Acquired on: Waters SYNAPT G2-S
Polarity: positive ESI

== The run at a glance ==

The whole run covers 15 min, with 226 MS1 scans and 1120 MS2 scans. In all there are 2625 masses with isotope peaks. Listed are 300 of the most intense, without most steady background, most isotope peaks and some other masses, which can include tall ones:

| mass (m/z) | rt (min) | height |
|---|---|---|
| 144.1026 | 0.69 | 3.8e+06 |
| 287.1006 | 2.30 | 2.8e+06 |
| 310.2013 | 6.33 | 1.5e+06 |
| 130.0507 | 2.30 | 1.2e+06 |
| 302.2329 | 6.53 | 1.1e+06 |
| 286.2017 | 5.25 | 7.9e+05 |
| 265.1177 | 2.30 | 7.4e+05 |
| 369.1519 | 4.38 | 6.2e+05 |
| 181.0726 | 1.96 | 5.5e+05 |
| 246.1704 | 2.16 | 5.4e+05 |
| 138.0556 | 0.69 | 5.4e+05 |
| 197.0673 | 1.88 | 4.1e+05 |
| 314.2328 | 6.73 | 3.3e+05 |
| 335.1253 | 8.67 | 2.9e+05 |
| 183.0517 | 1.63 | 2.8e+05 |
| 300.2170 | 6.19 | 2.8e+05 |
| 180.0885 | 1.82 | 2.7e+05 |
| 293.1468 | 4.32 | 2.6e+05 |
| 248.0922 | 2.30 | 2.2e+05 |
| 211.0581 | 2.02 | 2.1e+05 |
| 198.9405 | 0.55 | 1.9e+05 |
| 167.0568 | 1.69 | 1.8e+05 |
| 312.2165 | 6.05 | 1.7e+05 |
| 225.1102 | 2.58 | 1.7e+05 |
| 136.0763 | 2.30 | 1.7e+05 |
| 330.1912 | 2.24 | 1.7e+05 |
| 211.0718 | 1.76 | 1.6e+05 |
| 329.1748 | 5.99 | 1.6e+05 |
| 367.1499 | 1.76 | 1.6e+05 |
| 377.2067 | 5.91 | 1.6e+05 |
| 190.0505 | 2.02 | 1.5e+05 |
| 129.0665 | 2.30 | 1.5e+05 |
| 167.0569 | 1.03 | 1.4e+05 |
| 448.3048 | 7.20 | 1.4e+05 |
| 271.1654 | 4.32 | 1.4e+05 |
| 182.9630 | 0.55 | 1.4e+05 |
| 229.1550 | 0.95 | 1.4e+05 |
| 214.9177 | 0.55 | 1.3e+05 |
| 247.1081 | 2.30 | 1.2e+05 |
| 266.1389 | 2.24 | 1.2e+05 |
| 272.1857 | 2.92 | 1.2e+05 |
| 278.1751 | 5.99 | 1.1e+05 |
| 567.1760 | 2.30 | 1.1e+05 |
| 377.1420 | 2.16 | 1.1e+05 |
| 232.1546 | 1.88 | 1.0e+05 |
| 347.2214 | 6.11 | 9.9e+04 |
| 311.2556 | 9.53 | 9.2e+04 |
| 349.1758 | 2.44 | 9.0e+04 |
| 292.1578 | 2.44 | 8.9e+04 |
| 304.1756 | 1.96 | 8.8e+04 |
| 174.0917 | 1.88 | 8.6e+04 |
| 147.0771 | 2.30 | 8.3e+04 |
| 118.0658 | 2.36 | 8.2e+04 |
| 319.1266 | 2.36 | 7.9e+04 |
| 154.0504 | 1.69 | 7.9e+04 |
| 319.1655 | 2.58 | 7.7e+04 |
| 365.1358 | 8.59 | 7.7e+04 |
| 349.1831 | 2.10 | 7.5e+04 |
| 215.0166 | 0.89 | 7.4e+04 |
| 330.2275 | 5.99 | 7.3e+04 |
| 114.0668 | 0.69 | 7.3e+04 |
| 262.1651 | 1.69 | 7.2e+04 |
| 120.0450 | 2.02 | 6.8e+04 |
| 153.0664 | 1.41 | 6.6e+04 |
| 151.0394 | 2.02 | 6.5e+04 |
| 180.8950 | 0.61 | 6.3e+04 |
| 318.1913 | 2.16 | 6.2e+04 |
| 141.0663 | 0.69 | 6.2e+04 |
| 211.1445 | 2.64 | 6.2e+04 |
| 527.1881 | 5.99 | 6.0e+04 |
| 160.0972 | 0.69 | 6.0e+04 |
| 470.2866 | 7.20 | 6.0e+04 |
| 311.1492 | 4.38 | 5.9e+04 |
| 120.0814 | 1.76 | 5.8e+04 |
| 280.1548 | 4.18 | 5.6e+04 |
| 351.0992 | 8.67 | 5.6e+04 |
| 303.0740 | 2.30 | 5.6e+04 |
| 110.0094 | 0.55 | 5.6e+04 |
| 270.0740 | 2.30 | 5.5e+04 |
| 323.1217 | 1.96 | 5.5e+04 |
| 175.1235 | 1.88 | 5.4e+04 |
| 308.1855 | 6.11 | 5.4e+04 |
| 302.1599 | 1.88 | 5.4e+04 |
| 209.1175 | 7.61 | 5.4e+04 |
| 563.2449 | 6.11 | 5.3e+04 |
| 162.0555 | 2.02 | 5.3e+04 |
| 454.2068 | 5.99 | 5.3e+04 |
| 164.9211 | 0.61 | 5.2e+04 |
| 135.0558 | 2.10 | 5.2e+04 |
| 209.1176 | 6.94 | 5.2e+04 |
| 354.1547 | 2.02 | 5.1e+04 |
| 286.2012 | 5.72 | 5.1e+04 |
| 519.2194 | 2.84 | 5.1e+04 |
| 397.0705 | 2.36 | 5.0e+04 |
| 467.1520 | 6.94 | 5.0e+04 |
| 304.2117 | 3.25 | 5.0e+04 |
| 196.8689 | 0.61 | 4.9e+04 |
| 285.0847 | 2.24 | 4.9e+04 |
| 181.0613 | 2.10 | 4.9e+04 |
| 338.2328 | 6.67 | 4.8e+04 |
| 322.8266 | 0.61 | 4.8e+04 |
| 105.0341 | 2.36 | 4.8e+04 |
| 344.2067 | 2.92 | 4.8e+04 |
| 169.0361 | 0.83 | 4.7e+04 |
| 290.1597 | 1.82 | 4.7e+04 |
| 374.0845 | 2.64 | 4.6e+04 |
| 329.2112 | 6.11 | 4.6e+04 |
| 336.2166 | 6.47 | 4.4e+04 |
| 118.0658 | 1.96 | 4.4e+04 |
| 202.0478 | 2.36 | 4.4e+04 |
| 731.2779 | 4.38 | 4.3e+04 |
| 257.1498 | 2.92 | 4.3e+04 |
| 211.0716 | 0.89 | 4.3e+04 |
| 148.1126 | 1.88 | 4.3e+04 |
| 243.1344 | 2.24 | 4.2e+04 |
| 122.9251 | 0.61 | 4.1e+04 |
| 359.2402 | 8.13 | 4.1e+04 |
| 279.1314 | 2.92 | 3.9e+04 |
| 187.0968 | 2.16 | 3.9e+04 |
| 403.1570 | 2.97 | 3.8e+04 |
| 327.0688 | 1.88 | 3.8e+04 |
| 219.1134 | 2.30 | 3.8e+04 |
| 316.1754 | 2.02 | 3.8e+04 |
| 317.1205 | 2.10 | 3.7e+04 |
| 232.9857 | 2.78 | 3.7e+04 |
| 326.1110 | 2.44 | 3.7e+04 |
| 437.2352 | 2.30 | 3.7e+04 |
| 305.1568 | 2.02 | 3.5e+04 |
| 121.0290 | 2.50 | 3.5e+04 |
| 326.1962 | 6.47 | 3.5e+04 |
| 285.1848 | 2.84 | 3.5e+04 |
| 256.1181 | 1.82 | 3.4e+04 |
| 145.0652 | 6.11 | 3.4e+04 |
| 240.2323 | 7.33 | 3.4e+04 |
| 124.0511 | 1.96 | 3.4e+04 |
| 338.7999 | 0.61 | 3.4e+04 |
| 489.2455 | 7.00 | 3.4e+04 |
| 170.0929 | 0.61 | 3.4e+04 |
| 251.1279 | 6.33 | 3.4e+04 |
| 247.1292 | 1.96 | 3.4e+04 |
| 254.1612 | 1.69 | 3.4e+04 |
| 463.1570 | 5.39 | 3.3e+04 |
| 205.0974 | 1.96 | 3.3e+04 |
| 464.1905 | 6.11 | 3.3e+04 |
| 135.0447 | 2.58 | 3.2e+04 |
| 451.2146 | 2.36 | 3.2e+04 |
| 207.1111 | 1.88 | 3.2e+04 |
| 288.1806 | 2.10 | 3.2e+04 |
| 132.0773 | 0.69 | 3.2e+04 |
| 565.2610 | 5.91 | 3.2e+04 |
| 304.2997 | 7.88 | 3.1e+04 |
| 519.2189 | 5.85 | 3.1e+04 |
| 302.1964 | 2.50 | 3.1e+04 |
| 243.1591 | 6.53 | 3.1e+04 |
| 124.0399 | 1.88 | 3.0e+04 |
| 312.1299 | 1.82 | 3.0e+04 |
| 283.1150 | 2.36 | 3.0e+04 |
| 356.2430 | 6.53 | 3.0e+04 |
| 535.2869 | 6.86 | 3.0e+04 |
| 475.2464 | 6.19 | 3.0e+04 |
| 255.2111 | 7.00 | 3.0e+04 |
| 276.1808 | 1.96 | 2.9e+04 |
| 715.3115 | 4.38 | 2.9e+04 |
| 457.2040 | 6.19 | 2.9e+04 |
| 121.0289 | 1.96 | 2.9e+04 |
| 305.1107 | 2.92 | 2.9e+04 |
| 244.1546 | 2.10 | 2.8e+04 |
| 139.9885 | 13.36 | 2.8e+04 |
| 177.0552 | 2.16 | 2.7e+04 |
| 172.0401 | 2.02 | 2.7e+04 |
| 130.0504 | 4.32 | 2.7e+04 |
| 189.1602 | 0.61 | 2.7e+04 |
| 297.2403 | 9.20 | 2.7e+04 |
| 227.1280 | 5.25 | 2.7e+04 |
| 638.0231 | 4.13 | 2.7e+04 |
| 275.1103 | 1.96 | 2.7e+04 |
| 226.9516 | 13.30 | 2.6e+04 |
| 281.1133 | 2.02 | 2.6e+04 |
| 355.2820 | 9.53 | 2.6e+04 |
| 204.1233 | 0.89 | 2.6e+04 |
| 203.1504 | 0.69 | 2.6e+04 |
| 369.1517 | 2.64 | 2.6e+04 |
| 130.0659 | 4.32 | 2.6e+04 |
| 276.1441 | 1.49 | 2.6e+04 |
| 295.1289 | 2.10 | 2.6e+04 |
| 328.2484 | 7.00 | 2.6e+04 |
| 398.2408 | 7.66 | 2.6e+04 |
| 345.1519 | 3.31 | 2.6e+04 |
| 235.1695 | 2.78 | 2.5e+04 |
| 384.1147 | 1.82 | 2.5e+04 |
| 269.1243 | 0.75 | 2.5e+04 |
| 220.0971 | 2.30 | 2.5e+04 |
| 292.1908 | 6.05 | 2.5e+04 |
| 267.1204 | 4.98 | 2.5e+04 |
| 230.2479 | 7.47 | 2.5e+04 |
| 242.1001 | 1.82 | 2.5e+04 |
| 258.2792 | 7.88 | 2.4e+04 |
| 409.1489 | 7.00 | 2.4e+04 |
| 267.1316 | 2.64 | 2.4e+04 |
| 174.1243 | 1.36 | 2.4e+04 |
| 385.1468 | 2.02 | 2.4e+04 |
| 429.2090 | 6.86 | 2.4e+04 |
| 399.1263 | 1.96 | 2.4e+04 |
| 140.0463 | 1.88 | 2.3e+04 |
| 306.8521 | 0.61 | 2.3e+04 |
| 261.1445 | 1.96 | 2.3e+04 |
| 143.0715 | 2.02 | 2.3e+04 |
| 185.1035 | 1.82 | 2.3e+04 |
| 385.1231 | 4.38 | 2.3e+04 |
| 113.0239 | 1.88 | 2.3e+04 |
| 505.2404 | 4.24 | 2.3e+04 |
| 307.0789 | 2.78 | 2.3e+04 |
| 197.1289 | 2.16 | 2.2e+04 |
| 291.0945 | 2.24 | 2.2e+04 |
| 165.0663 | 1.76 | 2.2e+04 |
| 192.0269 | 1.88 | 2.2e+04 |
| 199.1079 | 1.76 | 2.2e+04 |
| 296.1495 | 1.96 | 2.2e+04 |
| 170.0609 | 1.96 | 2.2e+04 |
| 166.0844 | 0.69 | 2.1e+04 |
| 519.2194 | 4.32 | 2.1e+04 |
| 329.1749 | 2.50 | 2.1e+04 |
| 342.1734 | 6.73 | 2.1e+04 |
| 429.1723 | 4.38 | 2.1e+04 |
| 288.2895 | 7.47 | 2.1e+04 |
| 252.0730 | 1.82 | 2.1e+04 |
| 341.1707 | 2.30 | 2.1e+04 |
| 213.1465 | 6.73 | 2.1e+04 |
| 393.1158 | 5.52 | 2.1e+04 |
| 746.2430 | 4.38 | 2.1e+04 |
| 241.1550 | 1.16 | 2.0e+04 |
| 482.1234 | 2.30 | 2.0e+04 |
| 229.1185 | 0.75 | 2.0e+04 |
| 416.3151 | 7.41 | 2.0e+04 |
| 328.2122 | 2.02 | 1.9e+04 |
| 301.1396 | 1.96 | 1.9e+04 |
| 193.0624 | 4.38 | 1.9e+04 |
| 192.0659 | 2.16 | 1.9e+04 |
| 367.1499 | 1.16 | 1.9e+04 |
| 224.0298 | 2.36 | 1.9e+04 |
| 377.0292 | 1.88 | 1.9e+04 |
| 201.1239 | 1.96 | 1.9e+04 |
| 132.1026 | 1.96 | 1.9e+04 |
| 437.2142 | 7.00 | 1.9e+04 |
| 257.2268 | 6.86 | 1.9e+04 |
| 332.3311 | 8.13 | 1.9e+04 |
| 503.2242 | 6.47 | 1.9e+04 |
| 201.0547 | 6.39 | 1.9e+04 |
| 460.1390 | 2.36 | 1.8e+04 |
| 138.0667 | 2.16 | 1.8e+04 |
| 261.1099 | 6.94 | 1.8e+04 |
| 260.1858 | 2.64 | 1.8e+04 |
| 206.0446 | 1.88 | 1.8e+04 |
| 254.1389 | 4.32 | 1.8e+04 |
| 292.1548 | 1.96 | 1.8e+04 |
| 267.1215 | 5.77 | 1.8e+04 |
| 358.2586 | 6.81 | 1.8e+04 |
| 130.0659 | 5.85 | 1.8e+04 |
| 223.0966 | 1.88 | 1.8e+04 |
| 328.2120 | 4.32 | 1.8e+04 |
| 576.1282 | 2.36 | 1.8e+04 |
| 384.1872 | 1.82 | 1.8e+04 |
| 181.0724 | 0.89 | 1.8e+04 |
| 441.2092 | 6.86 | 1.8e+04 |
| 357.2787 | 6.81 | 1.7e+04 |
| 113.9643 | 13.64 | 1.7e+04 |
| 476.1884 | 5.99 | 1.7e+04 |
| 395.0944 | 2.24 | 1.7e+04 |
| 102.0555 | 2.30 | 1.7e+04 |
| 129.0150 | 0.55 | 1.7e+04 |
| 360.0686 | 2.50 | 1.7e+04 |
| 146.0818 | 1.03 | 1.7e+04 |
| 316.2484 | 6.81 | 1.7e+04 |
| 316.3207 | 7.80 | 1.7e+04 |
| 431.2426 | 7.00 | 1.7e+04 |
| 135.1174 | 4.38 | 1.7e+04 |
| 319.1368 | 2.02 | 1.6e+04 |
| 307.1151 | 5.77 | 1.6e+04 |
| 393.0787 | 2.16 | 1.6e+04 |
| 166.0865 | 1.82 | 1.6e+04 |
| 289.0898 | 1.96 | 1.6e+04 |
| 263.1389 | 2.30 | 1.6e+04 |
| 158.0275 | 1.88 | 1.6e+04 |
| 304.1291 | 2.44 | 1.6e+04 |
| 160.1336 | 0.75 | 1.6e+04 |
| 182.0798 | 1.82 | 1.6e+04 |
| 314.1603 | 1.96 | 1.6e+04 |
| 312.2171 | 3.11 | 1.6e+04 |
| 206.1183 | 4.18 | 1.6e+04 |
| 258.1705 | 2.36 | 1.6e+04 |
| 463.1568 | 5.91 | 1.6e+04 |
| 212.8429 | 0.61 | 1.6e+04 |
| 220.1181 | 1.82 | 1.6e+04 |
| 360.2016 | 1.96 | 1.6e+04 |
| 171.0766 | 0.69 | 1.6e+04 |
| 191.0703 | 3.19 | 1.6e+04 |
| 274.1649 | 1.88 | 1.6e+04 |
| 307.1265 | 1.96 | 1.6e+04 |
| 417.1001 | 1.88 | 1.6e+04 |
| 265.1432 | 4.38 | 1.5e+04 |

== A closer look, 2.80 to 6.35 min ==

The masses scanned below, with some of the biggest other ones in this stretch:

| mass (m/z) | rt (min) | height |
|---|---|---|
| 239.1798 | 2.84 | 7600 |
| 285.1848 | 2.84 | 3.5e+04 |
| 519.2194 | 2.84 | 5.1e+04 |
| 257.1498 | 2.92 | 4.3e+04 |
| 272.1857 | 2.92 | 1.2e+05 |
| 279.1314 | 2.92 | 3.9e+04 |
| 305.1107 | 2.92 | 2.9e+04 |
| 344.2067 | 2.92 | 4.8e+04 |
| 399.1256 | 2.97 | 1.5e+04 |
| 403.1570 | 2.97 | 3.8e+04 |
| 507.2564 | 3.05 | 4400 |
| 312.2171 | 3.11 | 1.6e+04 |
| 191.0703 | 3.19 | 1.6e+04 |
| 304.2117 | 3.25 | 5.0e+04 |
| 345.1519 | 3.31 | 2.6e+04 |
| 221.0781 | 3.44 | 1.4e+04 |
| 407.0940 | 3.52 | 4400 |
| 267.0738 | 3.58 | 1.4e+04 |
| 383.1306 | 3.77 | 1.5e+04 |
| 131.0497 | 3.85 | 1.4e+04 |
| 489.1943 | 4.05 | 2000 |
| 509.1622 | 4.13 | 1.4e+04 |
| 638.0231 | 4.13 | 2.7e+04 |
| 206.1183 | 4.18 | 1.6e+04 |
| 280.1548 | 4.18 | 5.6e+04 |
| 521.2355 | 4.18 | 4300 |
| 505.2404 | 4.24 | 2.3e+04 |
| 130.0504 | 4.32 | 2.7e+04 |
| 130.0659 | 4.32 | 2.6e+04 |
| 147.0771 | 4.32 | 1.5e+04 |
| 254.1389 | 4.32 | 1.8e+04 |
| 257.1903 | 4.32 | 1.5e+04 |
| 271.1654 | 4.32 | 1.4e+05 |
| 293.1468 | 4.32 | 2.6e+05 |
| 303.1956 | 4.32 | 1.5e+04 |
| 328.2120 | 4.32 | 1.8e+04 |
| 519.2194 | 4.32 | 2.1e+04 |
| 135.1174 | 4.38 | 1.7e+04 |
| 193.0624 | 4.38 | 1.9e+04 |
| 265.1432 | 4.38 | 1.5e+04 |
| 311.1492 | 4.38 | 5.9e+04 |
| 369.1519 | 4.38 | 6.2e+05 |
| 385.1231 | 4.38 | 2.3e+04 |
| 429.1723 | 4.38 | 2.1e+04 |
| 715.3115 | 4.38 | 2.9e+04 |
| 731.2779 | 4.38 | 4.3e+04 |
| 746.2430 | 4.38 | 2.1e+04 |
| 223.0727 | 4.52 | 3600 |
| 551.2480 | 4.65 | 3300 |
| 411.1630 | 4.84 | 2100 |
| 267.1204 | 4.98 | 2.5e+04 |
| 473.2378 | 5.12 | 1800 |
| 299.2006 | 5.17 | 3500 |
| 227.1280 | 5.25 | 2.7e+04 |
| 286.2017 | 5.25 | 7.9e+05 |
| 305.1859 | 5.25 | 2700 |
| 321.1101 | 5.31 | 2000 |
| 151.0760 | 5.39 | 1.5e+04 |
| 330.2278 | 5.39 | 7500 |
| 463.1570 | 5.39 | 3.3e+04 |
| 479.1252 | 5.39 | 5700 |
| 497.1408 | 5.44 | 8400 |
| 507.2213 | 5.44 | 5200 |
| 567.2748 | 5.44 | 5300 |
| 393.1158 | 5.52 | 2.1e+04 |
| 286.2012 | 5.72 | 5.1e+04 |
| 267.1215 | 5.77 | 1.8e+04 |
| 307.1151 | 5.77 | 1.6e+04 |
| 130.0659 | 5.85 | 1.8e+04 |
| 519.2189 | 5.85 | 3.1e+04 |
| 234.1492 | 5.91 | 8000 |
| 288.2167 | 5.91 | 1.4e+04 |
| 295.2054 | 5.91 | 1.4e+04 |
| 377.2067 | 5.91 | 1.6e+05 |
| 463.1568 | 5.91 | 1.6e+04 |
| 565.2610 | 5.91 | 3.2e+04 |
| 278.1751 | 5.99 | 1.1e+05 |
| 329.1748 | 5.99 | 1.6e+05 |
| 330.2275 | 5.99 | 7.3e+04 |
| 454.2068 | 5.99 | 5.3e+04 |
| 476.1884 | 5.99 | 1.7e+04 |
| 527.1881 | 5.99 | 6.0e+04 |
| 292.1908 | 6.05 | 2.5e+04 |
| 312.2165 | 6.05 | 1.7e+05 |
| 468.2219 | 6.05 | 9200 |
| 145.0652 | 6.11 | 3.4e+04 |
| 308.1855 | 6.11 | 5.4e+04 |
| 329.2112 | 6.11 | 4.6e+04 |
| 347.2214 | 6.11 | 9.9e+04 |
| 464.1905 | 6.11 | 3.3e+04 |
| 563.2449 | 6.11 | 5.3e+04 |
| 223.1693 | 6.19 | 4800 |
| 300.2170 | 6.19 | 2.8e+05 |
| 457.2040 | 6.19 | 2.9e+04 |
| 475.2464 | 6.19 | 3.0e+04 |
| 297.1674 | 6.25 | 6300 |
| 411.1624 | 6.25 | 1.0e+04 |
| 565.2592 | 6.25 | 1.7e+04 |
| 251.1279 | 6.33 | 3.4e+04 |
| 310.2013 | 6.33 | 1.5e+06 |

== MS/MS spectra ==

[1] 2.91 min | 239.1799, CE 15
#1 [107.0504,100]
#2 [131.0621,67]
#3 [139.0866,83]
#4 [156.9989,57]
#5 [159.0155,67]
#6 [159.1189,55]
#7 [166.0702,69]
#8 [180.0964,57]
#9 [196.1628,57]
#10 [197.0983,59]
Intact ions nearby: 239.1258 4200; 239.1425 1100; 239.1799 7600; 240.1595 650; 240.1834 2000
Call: Ion formula probably C18H23+. May be an in-source fragment. Much of the strong signal is not assigned to this ion. The spectrum may be mixed.

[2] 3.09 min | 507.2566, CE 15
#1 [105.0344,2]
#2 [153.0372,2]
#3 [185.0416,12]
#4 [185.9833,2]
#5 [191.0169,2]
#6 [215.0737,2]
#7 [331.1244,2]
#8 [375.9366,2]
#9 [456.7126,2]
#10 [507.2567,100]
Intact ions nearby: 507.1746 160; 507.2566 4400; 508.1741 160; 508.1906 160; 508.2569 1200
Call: Ion formula probably C25H40NaO9+.

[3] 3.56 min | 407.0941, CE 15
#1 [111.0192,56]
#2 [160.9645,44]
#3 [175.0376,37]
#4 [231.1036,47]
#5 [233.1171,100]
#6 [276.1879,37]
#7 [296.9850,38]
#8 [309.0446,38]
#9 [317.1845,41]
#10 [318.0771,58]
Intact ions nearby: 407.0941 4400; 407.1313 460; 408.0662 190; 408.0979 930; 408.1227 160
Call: Tentative formulas, best first: C11H21N4NaO9P+, score 0.10. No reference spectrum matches.

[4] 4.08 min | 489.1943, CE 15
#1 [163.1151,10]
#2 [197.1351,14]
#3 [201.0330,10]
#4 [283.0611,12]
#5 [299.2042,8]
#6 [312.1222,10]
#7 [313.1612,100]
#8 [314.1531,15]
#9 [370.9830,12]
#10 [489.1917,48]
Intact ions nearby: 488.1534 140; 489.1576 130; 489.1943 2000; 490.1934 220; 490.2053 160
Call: Mass differences fit C6H8O6 to 313.1612. Tentative formulas, best first: C26H33O7S+, score 0.09. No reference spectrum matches.

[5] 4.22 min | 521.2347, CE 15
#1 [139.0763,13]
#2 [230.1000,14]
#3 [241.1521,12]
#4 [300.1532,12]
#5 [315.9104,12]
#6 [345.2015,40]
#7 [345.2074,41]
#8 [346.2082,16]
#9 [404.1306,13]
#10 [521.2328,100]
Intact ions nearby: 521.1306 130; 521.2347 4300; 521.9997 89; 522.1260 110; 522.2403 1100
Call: Mass differences fit C6H8O6 to 345.2015. No confident formula. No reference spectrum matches.

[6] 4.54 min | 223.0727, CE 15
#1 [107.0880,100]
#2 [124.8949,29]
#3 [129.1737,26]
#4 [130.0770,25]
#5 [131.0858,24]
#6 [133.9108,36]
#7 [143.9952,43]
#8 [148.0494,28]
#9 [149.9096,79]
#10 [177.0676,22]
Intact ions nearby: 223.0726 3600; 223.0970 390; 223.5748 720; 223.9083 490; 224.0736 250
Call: Mass differences fit CH2O2 to 177.0676. By mass alone: 131.0858 C10H11+. No confident formula. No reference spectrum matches.

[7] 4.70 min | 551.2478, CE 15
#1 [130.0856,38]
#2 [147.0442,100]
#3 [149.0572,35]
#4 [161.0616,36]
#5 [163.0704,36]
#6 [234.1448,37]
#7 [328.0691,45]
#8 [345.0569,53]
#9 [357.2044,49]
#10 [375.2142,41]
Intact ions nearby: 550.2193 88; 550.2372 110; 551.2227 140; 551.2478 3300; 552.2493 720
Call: Mass differences fit C6H8O6 to 375.2142. No confident formula. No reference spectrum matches.

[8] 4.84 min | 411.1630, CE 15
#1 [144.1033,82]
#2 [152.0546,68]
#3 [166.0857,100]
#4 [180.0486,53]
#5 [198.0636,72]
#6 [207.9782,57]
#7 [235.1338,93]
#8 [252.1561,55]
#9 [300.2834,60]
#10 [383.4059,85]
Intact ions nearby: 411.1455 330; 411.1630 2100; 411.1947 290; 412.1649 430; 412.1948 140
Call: Mass differences fit C6H8O6 to 235.1338. By mass alone: 144.1033 C7H14NO2+. No confident formula. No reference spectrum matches.

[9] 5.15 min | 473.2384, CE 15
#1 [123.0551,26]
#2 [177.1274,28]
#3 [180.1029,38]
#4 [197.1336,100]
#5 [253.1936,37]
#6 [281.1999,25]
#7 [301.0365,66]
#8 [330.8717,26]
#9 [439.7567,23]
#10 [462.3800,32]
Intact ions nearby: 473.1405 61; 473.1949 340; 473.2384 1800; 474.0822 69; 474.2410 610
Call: No confident formula. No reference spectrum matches.

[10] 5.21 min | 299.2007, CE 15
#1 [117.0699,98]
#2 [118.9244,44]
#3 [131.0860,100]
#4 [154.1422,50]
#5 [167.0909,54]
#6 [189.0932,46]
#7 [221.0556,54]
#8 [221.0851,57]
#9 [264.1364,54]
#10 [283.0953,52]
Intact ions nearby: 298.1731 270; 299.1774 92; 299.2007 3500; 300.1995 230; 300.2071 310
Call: Ion formula probably C20H27O2+. Much of the strong signal is not assigned to this ion.

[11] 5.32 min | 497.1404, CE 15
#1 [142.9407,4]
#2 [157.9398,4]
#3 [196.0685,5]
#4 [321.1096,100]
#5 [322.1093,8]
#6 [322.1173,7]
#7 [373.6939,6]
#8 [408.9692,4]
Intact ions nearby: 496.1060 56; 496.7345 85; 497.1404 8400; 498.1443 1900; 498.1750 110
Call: Mass differences fit C6H8O6 to 321.1096. Ion formula probably C24H26NaO10+. A better scan would help confirm this.

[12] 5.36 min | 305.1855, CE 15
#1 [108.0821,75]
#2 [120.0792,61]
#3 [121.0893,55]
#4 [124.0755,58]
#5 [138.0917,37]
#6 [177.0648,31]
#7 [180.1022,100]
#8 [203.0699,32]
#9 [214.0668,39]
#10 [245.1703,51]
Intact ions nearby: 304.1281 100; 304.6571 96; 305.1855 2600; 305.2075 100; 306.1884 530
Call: By mass alone: 108.0821 C7H10N+. Tentative formulas, best first: C17H25N2O3+, score 0.63. Top candidate: [M+H]+ of C17H24N2O3. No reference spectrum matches.

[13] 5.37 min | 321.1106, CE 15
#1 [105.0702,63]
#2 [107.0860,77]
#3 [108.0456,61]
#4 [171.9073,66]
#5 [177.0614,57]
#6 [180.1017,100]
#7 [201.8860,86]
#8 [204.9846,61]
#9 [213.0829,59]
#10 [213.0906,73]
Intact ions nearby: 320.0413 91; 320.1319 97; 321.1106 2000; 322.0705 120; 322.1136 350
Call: The ion is C18H18NaO4+. Another ion of the same compound would help confirm this. Much of the strong signal is not assigned to this ion.

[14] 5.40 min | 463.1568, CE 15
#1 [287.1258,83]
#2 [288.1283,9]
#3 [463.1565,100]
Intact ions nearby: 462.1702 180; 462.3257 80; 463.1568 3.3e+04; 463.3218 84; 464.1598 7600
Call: Mass differences fit C6H8O6 to 287.1258. Ion formula probably C21H28NaO10+. A better scan would help confirm this.

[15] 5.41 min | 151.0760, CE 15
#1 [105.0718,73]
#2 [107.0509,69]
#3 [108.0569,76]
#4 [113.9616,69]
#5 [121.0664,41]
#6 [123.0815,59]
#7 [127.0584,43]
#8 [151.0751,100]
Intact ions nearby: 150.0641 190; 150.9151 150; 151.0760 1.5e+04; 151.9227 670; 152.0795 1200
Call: Mass differences fit CO to 123.0815, CH2O to 121.0664, CH2O2 to 105.0718. The ion is C9H11O2+. A better scan would help confirm this.

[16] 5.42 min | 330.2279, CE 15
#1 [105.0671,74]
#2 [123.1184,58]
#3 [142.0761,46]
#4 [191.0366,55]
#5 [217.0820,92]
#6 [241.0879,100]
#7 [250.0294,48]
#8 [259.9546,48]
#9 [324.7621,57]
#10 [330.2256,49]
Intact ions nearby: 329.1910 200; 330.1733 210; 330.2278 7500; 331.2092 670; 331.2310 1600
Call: Ion formula probably C17H32NO5+. A better scan would help confirm this. Much of the strong signal is not assigned to this ion.

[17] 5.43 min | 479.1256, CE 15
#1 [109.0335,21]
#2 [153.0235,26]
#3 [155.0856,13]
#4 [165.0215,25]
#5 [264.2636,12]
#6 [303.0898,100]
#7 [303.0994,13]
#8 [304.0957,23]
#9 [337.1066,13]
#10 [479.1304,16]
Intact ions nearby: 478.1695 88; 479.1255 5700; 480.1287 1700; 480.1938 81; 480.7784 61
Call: By mass alone: 155.0856 C12H11+. No confident formula. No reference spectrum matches.

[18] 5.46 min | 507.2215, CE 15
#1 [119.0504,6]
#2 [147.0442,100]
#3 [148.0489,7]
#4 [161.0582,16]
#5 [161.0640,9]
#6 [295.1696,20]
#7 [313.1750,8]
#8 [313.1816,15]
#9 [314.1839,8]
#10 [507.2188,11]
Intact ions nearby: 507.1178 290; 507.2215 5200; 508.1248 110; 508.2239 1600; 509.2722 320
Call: Ion formula probably C26H35O10+. Another ion of the same compound would help confirm this.

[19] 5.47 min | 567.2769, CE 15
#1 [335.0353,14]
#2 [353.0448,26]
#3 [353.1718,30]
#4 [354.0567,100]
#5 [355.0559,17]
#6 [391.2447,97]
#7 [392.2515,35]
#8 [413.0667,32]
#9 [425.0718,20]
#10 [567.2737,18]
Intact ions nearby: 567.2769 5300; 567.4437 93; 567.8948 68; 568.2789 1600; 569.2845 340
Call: Mass differences fit C6H8O6 to 391.2447. C27H44NaO11+; most likely C27H44O11 as [M+Na]+. No structure assigned. A better scan would help confirm this.

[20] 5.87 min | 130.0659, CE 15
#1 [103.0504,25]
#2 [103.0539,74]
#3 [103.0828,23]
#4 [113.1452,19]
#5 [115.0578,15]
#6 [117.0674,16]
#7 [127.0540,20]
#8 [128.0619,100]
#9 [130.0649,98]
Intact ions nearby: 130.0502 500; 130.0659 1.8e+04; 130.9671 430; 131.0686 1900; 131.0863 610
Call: The ion is C9H8N+. A better scan would help confirm this. Much of the strong signal is not assigned to this ion.

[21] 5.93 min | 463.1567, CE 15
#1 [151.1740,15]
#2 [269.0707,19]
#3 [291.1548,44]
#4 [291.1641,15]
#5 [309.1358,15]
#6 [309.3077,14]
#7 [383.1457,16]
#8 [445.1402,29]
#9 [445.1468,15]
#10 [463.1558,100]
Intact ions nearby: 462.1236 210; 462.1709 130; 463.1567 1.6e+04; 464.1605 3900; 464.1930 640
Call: Mass differences fit H2O to 445.1468. The ion is C21H28NaO10+. A better scan would help confirm this.

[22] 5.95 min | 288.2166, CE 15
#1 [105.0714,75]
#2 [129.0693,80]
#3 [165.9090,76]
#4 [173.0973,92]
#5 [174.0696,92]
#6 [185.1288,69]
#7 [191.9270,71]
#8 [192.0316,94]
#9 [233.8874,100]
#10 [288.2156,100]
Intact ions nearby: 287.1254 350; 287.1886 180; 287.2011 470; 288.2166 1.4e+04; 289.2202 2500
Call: Ion formula probably C15H30NO4+. A better scan would help confirm this. Much of the strong signal is not assigned to this ion.

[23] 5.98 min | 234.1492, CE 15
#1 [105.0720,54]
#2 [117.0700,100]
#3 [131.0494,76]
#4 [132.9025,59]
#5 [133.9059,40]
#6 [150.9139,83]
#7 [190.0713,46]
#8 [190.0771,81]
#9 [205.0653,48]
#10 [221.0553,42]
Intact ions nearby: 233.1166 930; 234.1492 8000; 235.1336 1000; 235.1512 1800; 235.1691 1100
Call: Ion formula probably C14H20NO2+. Much of the strong signal is not assigned to this ion.

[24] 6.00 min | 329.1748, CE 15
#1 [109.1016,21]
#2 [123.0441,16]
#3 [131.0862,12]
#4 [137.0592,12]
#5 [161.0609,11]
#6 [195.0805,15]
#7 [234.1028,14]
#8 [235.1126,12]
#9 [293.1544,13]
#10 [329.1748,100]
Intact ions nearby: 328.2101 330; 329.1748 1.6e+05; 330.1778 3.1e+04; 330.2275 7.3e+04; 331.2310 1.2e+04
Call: Mass differences fit 2 H2O to 293.1544. C20H25O4+; most likely C20H24O4 as [M+H]+. No structure assigned.

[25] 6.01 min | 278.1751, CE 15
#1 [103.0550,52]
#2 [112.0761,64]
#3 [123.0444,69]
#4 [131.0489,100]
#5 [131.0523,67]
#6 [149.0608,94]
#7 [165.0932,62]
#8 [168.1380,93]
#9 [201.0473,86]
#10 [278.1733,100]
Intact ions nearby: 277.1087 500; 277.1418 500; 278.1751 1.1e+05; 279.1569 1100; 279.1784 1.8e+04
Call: The ion is C16H24NO3+.

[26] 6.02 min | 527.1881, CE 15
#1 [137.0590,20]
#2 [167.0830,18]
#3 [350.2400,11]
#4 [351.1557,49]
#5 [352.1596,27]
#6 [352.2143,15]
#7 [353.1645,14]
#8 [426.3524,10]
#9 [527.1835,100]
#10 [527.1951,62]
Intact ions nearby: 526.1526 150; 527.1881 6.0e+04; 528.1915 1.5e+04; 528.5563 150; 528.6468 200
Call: Mass differences fit C6H8O6 to 351.1557. Ion formula probably C26H32NaO10+. A better scan would help confirm this.

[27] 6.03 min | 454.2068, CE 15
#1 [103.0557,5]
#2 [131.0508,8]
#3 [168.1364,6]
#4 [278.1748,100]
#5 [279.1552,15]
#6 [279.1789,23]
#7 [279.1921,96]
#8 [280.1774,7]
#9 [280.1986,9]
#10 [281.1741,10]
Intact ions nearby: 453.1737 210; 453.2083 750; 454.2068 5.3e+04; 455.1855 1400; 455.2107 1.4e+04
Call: Mass differences fit C6H8O6 to 278.1748. The ion is C22H32NO9+. A better scan would help confirm this.

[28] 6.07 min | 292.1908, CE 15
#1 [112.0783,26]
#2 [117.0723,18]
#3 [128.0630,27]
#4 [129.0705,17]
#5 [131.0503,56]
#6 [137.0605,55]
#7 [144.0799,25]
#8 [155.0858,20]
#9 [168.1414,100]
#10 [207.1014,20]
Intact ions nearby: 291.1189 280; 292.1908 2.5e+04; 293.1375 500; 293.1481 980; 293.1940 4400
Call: Ion formula probably C17H26NO3+.

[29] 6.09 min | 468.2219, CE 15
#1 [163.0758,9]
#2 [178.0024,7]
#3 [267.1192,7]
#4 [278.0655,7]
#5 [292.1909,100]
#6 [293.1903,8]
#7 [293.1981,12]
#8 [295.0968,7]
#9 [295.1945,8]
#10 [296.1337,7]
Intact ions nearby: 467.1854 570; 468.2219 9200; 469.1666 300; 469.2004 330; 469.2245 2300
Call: Mass differences fit C6H8O6 to 292.1909. C23H34NO9+; most likely C23H33NO9 as [M+H]+. No structure assigned. A better scan would help confirm this.
Possible structures for C23H33NO9 [M+H]+ (probability):
COc1cc(CCCCC(=O)N2CCCCC2)ccc1OC1OC(C(=O)O)C(O)C(O)C1O (in silico) 16%
other 84%

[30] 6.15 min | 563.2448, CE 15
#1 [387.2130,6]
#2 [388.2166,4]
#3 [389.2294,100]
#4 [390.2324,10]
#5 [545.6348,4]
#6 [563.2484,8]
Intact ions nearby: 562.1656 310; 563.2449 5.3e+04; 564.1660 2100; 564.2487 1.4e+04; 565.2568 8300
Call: Ion formula probably C27H40NaO11+.
Possible structures for C27H40O11 [M+Na]+ (probability):
Tetrahydroaldosterone-3-glucuronide, CC12CCC(OC3OC(C(=O)O)C(O)C(O)C3O)CC1CCC1C2C2CC3(C(O)O2)C(C(=O)CO)CCC13 4%
CC12CCC(O)CC1CCC1C2C(=O)CC2(C)C1CCC2(O)C(=O)COC1OC(C(=O)O)C(O)C(O)C1O 3%
CC12CCC(OC3OC(C(=O)O)C(O)C(O)C3O)CC1CCC1C2C(=O)CC2(C)C1CCC2(O)C(=O)CO 3%
other 90%

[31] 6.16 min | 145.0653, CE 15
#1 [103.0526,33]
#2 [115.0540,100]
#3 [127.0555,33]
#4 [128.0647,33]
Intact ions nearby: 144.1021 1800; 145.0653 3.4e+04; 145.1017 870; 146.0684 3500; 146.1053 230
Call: Mass differences fit H2O to 127.0555, CH2O to 115.0540. C10H9O+; most likely C10H8O as [M+H]+. No structure assigned.
Possible structures for C10H8O [M+H]+ (probability):
2-Naphthalenol, Oc1ccc2ccccc2c1 34%
1H-azulen-6-one, O=c1ccc2c(cc1)CC=C2 3%
other 63%

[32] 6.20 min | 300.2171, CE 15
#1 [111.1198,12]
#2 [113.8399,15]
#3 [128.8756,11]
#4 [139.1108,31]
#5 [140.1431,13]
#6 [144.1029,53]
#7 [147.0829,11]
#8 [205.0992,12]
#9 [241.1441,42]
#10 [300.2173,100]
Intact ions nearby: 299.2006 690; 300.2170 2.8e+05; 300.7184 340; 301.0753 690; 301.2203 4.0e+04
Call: Mass differences fit C3H9N to 241.1441. Ion formula probably C16H30NO4+.

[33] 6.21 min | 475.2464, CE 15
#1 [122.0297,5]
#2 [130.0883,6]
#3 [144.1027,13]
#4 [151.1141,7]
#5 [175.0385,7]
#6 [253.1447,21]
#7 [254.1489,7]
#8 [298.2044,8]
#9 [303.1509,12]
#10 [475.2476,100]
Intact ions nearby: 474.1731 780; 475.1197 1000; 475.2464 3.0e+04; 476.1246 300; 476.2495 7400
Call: C22H39N2O7S+; most likely C22H38N2O7S as [M+H]+. No structure assigned. A better scan would help confirm this.
Possible structures for C22H38N2O7S [M+H]+ (probability):
CCCCCC=CC(CC(=O)OC(CC(=O)[O-])C[N+](C)(C)C)SCC(NC(C)=O)C(=O)O (in silico) 12%
other 88%

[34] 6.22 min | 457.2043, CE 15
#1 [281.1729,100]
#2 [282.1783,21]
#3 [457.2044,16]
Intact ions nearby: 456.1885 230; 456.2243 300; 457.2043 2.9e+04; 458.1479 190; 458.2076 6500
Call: Reads as metal adduct ion.

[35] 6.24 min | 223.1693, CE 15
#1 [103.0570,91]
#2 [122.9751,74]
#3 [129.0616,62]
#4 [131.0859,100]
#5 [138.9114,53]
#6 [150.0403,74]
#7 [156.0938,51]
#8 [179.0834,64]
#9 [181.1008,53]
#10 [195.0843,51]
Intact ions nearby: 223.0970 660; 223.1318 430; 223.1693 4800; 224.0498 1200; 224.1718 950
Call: Ion formula probably C14H23O2+. A better scan would help confirm this. Much of the strong signal is not assigned to this ion.

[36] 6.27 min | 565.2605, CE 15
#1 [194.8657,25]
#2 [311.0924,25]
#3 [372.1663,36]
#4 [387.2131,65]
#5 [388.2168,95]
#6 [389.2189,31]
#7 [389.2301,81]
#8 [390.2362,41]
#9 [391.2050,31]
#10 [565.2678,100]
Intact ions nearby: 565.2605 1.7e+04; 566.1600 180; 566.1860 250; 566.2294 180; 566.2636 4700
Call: Mass differences fit C6H8O6 to 389.2301. Ion formula probably C27H42NaO11+. A better scan would help confirm this.

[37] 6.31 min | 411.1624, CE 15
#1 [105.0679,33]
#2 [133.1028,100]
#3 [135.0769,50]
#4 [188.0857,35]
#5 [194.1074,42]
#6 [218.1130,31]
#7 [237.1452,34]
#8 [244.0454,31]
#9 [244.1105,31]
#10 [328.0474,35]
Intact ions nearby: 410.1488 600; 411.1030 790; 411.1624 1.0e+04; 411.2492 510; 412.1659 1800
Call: No confident formula. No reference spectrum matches.

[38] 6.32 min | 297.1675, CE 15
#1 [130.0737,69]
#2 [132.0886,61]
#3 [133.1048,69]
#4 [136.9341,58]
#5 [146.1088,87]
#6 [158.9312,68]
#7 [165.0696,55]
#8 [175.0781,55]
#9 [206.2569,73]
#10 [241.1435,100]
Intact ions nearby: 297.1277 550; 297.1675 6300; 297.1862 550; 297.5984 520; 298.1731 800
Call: No confident formula. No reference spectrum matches.

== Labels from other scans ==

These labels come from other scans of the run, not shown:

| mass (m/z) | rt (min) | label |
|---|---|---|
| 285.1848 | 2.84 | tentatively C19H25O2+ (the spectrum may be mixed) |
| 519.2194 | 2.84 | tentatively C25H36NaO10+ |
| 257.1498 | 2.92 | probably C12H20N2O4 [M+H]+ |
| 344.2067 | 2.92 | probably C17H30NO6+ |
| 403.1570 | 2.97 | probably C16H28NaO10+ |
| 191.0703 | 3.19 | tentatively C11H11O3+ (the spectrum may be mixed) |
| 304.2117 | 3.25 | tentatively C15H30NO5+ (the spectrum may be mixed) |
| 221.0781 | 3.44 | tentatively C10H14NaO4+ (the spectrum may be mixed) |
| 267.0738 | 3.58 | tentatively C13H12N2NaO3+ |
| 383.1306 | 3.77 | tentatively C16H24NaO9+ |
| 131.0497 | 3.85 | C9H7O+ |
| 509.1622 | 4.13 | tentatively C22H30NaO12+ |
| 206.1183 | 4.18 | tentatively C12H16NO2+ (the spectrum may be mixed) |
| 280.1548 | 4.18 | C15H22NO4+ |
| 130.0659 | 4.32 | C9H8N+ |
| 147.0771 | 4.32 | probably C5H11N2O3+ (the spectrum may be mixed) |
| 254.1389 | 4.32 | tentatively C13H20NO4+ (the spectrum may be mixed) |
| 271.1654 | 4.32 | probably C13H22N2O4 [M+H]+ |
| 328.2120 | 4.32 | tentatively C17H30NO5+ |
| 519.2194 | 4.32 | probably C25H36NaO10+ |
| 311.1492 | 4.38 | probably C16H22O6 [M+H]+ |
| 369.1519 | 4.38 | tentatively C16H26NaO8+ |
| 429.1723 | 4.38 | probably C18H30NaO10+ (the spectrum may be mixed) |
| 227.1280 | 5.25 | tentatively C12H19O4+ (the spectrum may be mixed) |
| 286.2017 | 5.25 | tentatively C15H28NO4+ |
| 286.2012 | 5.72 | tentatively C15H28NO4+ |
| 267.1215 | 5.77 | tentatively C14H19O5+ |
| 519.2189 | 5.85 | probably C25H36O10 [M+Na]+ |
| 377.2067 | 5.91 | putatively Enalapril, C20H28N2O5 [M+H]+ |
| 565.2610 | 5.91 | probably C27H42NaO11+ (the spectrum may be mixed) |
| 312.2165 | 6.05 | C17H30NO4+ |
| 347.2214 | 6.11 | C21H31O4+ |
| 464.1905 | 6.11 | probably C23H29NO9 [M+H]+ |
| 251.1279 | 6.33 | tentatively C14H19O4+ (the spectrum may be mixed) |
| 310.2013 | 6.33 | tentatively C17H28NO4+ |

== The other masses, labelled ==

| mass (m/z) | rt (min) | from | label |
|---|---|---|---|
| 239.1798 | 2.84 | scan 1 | tentatively C18H23+ (the spectrum may be mixed) |
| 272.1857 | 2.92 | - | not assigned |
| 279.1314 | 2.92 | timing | probably [M+Na]+ of the molecule that gives 257.1498 (C12H20N2O4) |
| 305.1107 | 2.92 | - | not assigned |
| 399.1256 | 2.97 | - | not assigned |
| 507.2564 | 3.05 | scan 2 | tentatively C25H40NaO9+ |
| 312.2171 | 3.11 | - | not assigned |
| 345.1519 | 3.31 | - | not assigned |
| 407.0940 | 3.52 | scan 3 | not assigned |
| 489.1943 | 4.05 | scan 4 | not assigned |
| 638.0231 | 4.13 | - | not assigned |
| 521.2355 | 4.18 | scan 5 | not assigned |
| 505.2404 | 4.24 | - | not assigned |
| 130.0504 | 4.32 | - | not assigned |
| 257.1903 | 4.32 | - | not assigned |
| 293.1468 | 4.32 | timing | probably [M+Na]+ of the molecule that gives 271.1654 (C13H22N2O4) |
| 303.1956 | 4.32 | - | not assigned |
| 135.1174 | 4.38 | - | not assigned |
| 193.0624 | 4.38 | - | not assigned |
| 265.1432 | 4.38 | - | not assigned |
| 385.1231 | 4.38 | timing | probably [M+K]+ of the molecule that gives 369.1519 (tentatively C16H26O8) |
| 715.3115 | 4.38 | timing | probably [2M+Na]+ of the molecule that gives 369.1519 (tentatively C16H26O8) |
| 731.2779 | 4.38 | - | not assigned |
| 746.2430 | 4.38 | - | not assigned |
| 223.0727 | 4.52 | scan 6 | not assigned |
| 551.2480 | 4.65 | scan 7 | not assigned |
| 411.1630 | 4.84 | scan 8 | not assigned |
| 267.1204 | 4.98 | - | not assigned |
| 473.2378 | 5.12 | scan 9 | not assigned |
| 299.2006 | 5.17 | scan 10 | tentatively C20H27O2+ (the spectrum may be mixed) |
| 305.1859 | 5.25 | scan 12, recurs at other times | not assigned (perhaps background, or a peak's tail) |
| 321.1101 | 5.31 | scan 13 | probably C18H18NaO4+ (the spectrum may be mixed) |
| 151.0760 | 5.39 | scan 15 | probably C9H11O2+ |
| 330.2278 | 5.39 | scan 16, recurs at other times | tentatively C17H32NO5+ (the spectrum may be mixed) (perhaps background, or a peak's tail) |
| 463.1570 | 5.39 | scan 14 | tentatively C21H28NaO10+ |
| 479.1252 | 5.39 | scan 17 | not assigned |
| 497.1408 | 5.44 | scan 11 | tentatively C24H26NaO10+ |
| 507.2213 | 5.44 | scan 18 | tentatively C26H35O10+ |
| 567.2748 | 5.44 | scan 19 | probably C27H44O11 [M+Na]+ |
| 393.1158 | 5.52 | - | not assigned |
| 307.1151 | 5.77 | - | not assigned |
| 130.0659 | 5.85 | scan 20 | probably C9H8N+ (the spectrum may be mixed) |
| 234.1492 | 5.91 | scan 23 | tentatively C14H20NO2+ (the spectrum may be mixed) |
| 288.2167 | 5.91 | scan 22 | tentatively C15H30NO4+ (the spectrum may be mixed) |
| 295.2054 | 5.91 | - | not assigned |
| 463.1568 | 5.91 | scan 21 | probably C21H28NaO10+ |
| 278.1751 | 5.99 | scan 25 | probably C16H24NO3+ |
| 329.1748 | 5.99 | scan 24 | probably C20H24O4 [M+H]+ |
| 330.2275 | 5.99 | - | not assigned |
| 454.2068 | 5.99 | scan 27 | probably C22H32NO9+ |
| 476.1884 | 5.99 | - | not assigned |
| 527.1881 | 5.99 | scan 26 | tentatively C26H32NaO10+ |
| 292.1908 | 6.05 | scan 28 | tentatively C17H26NO3+ |
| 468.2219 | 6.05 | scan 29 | probably C23H33NO9 [M+H]+ |
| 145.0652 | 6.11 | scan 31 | probably C10H8O [M+H]+ |
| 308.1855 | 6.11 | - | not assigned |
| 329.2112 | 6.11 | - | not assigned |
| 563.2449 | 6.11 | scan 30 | tentatively C27H40NaO11+ |
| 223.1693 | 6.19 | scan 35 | tentatively C14H23O2+ (the spectrum may be mixed) |
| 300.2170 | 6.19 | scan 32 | tentatively C16H30NO4+ |
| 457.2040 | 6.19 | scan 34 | probably a metal adduct ion |
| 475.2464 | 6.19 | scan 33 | probably C22H38N2O7S [M+H]+ |
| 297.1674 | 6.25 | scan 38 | not assigned |
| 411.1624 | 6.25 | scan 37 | not assigned |
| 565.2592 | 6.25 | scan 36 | tentatively C27H42NaO11+ |

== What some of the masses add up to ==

- At 2.92 min, 2 masses probably come from one molecule, C12H20N2O4: 257.1498 [M+H]+ and 279.1314 [M+Na]+.
- At 4.32 min, 2 masses probably come from one molecule, C13H22N2O4: 271.1654 [M+H]+ and 293.1468 [M+Na]+.
- At 4.38 min, 3 masses probably come from one molecule, C16H26O8: 369.1519 [M+Na]+, 385.1231 [M+K]+ and 715.3115 [2M+Na]+.